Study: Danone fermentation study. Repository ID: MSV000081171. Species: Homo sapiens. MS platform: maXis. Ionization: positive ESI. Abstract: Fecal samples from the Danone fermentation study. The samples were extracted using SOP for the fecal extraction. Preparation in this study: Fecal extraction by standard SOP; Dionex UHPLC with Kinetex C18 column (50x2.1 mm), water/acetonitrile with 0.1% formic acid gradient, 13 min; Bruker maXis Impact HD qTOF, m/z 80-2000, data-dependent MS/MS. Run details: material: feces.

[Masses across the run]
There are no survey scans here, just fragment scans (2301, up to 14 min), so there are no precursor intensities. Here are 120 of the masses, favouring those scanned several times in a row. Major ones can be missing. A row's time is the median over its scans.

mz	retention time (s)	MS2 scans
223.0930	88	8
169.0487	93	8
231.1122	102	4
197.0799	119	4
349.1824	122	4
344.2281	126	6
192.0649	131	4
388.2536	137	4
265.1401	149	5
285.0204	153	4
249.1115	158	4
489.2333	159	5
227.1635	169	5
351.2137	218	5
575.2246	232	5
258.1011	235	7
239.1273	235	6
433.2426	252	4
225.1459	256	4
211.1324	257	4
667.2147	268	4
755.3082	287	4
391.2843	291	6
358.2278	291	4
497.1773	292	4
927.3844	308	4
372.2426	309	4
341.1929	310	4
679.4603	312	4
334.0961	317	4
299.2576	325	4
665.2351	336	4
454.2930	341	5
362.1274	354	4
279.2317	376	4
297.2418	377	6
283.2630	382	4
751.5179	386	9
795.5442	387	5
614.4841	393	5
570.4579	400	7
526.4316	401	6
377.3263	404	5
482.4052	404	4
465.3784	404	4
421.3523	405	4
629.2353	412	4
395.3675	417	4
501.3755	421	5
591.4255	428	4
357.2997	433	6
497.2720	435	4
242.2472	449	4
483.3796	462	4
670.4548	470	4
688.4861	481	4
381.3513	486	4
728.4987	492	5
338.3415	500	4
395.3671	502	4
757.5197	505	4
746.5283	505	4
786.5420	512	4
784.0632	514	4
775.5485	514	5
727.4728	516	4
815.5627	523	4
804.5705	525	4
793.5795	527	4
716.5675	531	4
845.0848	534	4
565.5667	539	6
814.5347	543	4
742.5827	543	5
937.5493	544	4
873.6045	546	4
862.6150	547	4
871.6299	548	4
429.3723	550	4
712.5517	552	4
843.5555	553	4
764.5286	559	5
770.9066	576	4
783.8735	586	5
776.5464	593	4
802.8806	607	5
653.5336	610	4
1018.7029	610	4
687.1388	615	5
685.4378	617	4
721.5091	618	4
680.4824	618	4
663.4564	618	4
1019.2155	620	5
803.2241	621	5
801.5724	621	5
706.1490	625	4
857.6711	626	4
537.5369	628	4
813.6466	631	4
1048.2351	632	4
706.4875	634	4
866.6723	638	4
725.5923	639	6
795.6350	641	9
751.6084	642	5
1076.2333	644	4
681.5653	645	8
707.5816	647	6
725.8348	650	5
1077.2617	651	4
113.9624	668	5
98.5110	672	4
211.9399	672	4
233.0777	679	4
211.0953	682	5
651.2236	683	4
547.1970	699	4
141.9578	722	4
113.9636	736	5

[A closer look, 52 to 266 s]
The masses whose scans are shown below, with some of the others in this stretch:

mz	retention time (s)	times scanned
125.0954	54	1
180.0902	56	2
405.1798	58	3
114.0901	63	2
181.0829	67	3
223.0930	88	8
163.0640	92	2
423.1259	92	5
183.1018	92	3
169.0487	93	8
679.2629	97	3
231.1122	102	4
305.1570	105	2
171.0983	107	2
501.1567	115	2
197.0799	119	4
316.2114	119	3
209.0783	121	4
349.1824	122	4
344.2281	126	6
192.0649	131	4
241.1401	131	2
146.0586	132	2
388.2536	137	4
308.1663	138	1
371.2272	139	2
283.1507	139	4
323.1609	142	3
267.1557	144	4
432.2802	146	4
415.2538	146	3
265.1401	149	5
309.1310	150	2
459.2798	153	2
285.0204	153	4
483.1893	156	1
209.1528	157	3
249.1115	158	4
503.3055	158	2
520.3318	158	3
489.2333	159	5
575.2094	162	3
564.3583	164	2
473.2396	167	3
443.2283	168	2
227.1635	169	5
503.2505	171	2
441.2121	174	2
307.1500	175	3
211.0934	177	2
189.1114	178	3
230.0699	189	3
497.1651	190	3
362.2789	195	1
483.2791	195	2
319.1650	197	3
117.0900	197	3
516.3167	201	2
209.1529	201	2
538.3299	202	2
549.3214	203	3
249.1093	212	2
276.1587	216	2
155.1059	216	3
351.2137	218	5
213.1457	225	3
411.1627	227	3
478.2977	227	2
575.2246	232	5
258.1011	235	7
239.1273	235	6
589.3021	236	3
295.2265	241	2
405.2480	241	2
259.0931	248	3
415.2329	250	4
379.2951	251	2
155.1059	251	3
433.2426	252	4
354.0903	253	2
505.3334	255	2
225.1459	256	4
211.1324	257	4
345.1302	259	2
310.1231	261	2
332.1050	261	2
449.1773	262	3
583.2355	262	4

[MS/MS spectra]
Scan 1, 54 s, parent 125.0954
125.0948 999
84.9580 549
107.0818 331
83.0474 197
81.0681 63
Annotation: Best ion formula, uncertain: C8H13O+. This scan alone may not settle the call.

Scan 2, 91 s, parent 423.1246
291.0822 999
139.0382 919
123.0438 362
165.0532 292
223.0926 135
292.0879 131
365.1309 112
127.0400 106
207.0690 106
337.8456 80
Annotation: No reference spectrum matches. No formula scored well. Losses from the precursor: C5H8O4 to 291.0822. Fragments with one fitting formula: 123.0438 C7H7O2+.

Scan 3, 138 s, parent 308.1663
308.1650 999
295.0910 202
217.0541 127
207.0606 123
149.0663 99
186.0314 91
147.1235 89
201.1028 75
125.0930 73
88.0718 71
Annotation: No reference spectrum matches. No formula scored well. Fragments with one fitting formula: 147.1235 C5H15N4O+.

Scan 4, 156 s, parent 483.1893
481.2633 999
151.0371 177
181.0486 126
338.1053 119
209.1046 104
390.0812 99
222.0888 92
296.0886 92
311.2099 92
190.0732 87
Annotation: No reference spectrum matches. No formula scored well.

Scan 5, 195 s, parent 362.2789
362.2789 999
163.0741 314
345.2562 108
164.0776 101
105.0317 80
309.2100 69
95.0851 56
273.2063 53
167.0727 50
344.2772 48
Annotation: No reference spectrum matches. No formula scored well. Fragments with one fitting formula: 95.0851 C7H11+.

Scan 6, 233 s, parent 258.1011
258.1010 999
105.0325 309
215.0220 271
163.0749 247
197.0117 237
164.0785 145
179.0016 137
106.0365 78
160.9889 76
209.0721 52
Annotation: Likely calcium adduct ion: CaC10H20NO4+.

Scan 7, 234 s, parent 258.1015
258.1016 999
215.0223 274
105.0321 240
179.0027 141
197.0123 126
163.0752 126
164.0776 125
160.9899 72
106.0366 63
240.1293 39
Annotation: Likely calcium adduct ion: CaC10H20NO4+.

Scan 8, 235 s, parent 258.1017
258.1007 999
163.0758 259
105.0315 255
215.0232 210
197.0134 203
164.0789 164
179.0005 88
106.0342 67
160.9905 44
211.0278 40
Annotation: Likely calcium adduct ion: CaC10H20NO4+.

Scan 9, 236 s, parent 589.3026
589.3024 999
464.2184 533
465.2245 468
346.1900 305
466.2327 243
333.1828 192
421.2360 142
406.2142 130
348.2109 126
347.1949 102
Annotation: C33H41N4O6+; most likely C33H40N4O6 as [M+H]+. No structure assigned.
Possible structures for C33H40N4O6 [M+H]+ (probability): CC=C1C(=CC2=NC(=Cc3[nH]c(CC4NC(=O)C(CC)=C4C)c(C)c3CCC(=O)O)C(CCC(=O)O)=C2C)NC(=O)C1C (in silico) (0.13) | not listed (0.87)
Peak formulas, by exact mass: m/z 589.3024 precursor | m/z 466.2327 C26H32N3O5+ (loss of C7H9NO) | m/z 465.2245 C28H33O6+ (loss of C5H8N4) | m/z 406.2142 C29H28NO+ (loss of C4H13N3O5) | m/z 348.2109 C15H30N3O6+ | m/z 346.1900 C22H24N3O+ | m/z 333.1828 C23H25O2+

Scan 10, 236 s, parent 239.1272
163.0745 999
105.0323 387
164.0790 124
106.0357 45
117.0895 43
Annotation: C13H19O4+; most likely C13H18O4 as [M+H]+. No structure assigned. Likely class: Benzene and substituted derivatives. This scan alone may not settle the call.
Possible structures for C13H18O4 [M+H]+ (probability): 1-(2-hydroxypropoxy)propan-2-yl benzoate, CC(O)COCC(C)OC(=O)c1ccccc1 (0.17) | 1-(1-hydroxypropan-2-yloxy)propan-2-yl benzoate, CC(CO)OCC(C)OC(=O)c1ccccc1 (0.08) | 2-(2-hydroxypropoxy)propyl benzoate, CC(O)COC(C)COC(=O)c1ccccc1 (0.08) | 3-(3-hydroxypropoxy)propyl benzoate, O=C(OCCCOCCCO)c1ccccc1 (0.05) | 2-(1-hydroxypropan-2-yloxy)propyl benzoate, CC(CO)OC(C)COC(=O)c1ccccc1 (0.04) | not listed (0.58)
Peak formulas, by exact mass: m/z 163.0745 C10H11O2+ (loss of C3H8O2) | m/z 105.0323 C7H5O+ (loss of C6H14O3)

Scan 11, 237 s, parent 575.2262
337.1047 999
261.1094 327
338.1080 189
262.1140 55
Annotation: Best ion formula, uncertain: C31H36NaO9+.
Peak formulas, by exact mass: m/z 261.1094 C13H18NaO4+

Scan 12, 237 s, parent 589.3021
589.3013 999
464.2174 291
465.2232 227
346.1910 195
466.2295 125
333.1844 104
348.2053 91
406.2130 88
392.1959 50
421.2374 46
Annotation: C33H41N4O6+; most likely C33H40N4O6 as [M+H]+. No structure assigned. Likely class: Tetrapyrroles and derivatives.
Possible structures for C33H40N4O6 [M+H]+ (probability): CC=C1C(=CC2=NC(=Cc3[nH]c(CC4NC(=O)C(CC)=C4C)c(C)c3CCC(=O)O)C(CCC(=O)O)=C2C)NC(=O)C1C (in silico) (0.13) | not listed (0.87)
Peak formulas, by exact mass: m/z 589.3013 precursor | m/z 465.2232 C26H31N3O5+• | m/z 464.2174 C26H30N3O5+ (loss of C7H11NO) | m/z 392.1959 C23H26N3O3+ (loss of C10H15NO3) | m/z 348.2053 C22H26N3O+ | m/z 346.1910 C22H24N3O+ | m/z 333.1844 C23H25O2+

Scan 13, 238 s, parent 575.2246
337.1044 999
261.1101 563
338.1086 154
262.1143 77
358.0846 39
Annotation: Best ion formula, uncertain: C31H36NaO9+.
Peak formulas, by exact mass: m/z 261.1101 C15H17O4+

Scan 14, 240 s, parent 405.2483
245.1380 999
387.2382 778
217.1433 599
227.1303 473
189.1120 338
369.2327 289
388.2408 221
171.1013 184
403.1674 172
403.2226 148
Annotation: Best ion formula, uncertain: C20H37O8+.
Peak formulas, by exact mass: m/z 387.2382 C20H35O7+ (loss of H2O) | m/z 245.1380 C12H21O5+ (loss of C8H16O3) | m/z 217.1433 C11H21O4+ (loss of C9H16O4) | m/z 189.1120 C9H17O4+ | m/z 171.1013 C9H15O3+

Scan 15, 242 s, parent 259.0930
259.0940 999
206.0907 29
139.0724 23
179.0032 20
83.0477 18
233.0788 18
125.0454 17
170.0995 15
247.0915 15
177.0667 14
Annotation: Best ion formula, uncertain: C13H16NaO4+. This scan alone may not settle the call.

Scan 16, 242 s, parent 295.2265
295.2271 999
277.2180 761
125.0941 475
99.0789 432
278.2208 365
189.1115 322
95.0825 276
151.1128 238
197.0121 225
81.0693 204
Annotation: Composition C18H31O3+; not identified further.

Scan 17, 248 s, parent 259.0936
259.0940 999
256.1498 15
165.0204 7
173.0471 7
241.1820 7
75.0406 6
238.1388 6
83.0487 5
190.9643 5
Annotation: Composition C13H16NaO4+; not identified further. This scan alone may not settle the call.

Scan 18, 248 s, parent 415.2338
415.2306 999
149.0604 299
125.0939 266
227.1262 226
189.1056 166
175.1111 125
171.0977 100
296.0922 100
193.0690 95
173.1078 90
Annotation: Best ion formula, uncertain: C21H35O8+. This scan alone may not settle the call.

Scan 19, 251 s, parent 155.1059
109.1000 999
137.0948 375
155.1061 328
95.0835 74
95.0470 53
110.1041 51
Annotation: C9H15O2+; most likely C9H14O2 as [M+H]+. No structure assigned. This scan alone may not settle the call.
Possible structures for C9H14O2 [M+H]+ (probability): 4-methyl-2-propan-2-yl-2,3-dihydropyran-6-one, CC1=CC(=O)OC(C(C)C)C1 (0.27) | 2-nonen-4-olide, CCCCCC1C=CC(=O)O1 (0.12) | 2-butan-2-yl-2,3-dihydropyran-6-one, CCC(C)C1CC=CC(=O)O1 (0.03) | not listed (0.58)
Peak formulas, by exact mass: m/z 155.1061 precursor | m/z 137.0948 C9H13O+ (loss of H2O) | m/z 109.1000 C8H13+ (loss of CH2O2)

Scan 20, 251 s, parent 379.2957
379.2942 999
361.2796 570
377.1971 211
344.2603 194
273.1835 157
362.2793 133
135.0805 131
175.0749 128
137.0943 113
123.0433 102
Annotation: Best ion formula, uncertain: C22H39N2O3+. This scan alone may not settle the call.

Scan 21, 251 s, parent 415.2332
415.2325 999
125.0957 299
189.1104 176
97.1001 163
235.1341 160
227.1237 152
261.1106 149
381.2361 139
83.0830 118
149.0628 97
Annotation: Best ion formula, uncertain: C21H35O8+. This scan alone may not settle the call.

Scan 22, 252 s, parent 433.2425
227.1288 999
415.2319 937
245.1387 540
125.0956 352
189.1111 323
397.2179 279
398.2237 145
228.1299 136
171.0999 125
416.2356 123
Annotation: Best ion formula, uncertain: C21H37O9+. This scan alone may not settle the call.

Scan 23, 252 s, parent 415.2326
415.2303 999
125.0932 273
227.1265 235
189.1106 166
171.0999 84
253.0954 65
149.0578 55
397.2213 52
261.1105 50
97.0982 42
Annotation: Composition C21H35O8+; not identified further. Another ion of the same compound would help confirm this.

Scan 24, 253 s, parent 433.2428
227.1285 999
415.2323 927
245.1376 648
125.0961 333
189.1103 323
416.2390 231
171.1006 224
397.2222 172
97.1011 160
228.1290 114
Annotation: Composition C21H37O9+; not identified further. Likely class: Glycerolipids.
Peak formulas, by exact mass: m/z 416.2390 C21H36O8+• | m/z 415.2323 C21H35O8+ (loss of H2O) | m/z 397.2222 C21H33O7+ (loss of 2 H2O) | m/z 245.1376 C12H21O5+ (loss of C9H16O4) | m/z 171.1006 C9H15O3+ | m/z 125.0961 C8H13O+ | m/z 97.1011 C7H13+

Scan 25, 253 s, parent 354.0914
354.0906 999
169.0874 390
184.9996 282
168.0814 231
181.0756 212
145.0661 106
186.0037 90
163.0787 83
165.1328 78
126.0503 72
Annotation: Best ion formula, uncertain: C18H16N3O3S+. This scan alone may not settle the call.

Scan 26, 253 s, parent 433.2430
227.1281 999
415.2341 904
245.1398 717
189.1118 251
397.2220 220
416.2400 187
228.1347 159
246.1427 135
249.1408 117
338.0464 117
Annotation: Best ion formula, uncertain: C21H37O9+. This scan alone may not settle the call.

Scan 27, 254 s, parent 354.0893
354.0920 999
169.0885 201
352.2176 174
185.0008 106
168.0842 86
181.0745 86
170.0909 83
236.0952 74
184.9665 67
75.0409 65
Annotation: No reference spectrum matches. No formula scored well.

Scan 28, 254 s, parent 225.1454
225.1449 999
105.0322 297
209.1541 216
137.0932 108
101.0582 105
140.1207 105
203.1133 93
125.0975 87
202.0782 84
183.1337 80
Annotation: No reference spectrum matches. No formula scored well. Losses from the precursor: C2H2O to 183.1337.

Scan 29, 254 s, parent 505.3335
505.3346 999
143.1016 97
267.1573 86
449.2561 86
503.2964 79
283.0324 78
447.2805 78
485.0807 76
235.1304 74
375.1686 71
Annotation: Best ion formula, uncertain: C24H50NaO9+. Another ion of the same compound would help confirm this.

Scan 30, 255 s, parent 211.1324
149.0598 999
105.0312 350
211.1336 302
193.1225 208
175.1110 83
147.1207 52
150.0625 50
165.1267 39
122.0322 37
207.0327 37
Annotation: C12H19O3+; most likely C12H18O3 as [M+H]+. No structure assigned. This scan alone may not settle the call.
Peak formulas, by exact mass: m/z 211.1336 precursor | m/z 193.1225 C12H17O2+ (loss of H2O) | m/z 175.1110 C12H15O+ (loss of 2 H2O) | m/z 149.0598 C9H9O2+

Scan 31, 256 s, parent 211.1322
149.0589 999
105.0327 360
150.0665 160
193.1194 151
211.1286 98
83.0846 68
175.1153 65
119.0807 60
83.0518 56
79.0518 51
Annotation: C12H19O3+; most likely C12H18O3 as [M+H]+. No structure assigned. This scan alone may not settle the call.
Peak formulas, by exact mass: m/z 150.0665 C9H10O2+• | m/z 149.0589 C9H9O2+ | m/z 105.0327 C7H5O+ | m/z 83.0846 C6H11+ (loss of C6H8O3)

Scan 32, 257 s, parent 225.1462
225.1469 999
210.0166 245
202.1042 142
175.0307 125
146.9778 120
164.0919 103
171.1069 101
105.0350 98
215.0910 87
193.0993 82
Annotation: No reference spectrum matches. No formula scored well.

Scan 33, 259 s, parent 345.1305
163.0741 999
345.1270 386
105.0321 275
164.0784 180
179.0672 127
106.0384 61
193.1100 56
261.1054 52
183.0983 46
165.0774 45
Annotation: Best ion formula, uncertain: C17H22NaO6+. This scan alone may not settle the call.
Peak formulas, by exact mass: m/z 345.1270 precursor | m/z 183.0983 C8H16NaO3+ (loss of C9H6O3) | m/z 179.0672 C8H12NaO3+ (loss of C9H10O3) | m/z 163.0741 C10H11O2+ (loss of C7H11NaO4)

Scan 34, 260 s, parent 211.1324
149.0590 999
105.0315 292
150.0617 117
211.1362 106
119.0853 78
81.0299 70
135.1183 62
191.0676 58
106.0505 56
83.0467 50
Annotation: Composition C12H19O3+; not identified further. This scan alone may not settle the call.
Peak formulas, by exact mass: m/z 149.0590 C9H9O2+ | m/z 119.0853 C9H11+ (loss of C3H8O3)

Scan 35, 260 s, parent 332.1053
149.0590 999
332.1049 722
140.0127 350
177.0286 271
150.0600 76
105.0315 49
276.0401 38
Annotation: C18H19ClNO3+; most likely C18H18ClNO3 as [M+H]+. No structure assigned. This scan alone may not settle the call.
Peak formulas, by exact mass: m/z 332.1049 precursor | m/z 149.0590 C9H9O2+ (loss of C9H10ClNO)

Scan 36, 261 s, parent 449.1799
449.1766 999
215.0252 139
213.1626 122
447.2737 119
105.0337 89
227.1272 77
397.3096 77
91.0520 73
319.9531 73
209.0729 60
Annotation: Best ion formula, uncertain: C21H30NaO9+. This scan alone may not settle the call.

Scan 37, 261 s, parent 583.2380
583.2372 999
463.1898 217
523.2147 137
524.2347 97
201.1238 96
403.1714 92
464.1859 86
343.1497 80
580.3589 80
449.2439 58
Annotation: Best ion formula, uncertain: C26H40NaO13+. This scan alone may not settle the call.

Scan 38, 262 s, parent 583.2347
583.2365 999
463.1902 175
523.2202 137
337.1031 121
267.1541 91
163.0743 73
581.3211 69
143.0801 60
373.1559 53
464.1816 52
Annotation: Composition C26H40NaO13+; not identified further. This scan alone may not settle the call.

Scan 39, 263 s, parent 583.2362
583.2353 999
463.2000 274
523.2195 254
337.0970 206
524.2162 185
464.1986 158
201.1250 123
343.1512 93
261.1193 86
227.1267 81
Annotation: Best ion formula, uncertain: C26H40NaO13+. This scan alone may not settle the call.

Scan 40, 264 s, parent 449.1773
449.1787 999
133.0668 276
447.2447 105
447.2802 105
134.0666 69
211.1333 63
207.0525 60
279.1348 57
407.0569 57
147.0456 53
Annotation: Best ion formula, uncertain: C21H30NaO9+. This scan alone may not settle the call.

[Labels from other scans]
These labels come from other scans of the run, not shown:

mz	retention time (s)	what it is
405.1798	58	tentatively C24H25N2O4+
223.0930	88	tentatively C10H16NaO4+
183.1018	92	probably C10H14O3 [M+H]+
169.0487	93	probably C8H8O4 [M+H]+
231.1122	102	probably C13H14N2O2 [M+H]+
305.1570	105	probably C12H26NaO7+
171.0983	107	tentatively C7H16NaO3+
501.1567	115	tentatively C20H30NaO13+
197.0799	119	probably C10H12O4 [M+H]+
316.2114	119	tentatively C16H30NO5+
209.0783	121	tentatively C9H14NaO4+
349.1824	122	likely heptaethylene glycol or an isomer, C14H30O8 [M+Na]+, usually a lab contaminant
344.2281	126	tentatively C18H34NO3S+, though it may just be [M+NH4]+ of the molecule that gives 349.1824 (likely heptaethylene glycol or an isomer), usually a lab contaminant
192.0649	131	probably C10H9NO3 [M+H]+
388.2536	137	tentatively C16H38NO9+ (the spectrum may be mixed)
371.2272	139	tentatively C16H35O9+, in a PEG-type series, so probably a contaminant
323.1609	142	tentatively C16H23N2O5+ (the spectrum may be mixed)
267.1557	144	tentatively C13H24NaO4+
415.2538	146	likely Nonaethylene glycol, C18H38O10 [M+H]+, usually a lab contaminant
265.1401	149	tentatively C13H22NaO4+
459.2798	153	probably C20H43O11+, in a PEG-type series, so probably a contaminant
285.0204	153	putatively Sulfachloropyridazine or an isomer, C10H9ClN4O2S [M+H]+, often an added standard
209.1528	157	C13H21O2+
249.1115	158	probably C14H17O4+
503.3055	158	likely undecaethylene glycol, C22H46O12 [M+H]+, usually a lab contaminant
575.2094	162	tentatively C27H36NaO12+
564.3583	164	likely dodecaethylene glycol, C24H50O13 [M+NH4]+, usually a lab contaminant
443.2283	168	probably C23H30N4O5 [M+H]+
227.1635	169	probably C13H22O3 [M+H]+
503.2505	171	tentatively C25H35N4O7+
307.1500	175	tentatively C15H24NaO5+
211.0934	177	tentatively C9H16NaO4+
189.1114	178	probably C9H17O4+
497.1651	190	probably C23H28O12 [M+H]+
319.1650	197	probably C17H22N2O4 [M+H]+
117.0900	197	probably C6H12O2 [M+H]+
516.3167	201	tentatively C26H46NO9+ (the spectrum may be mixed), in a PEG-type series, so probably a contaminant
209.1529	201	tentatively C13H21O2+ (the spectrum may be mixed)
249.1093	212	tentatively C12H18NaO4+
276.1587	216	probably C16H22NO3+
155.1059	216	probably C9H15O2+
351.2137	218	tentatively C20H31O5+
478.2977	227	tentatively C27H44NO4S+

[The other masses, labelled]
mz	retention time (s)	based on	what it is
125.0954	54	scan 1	tentatively C8H13O+
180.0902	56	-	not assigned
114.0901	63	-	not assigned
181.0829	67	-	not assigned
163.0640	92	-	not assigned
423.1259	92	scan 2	not assigned
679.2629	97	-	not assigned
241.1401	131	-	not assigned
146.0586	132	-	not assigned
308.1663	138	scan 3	not assigned
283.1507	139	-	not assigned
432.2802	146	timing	probably [M+NH4]+ of the molecule that gives 415.2538 (likely Nonaethylene glycol), usually a lab contaminant
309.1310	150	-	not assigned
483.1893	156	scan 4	not assigned
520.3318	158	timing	probably [M+NH4]+ of the molecule that gives 503.3055 (likely undecaethylene glycol), usually a lab contaminant
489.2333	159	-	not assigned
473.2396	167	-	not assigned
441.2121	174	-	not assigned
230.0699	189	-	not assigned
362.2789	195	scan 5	not assigned
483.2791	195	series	likely an ethoxylated polymer, one of a series with steps of C2H4O
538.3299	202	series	likely an ethoxylated polymer, one of a series with steps of C2H4O
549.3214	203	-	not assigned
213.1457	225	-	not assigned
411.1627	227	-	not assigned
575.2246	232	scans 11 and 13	tentatively C31H36NaO9+
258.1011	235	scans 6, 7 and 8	probably a calcium adduct ion
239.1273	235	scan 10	probably C13H18O4 [M+H]+
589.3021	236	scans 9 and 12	probably C33H40N4O6 [M+H]+
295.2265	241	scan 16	probably C18H31O3+
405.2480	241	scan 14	tentatively C20H37O8+
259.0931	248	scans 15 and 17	tentatively C13H16NaO4+
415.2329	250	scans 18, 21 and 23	tentatively C21H35O8+
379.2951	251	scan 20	tentatively C22H39N2O3+
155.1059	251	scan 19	probably C9H14O2 [M+H]+
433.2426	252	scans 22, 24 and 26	tentatively C21H37O9+
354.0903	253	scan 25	tentatively C18H16N3O3S+
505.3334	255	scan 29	tentatively C24H50NaO9+
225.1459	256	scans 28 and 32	not assigned
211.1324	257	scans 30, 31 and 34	probably C12H18O3 [M+H]+
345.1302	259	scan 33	tentatively C17H22NaO6+
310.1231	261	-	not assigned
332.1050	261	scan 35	probably C18H18ClNO3 [M+H]+
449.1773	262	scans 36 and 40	tentatively C21H30NaO9+
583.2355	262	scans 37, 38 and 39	tentatively C26H40NaO13+

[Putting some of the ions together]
- At 146 s, 2 masses probably come from one molecule, likely Nonaethylene glycol (C18H38O10), usually a lab contaminant: 415.2538 [M+H]+ and 432.2802 [M+NH4]+.
- At 158 s, 2 masses probably come from one molecule, likely undecaethylene glycol (C22H46O12), usually a lab contaminant: 503.3055 [M+H]+ and 520.3318 [M+NH4]+.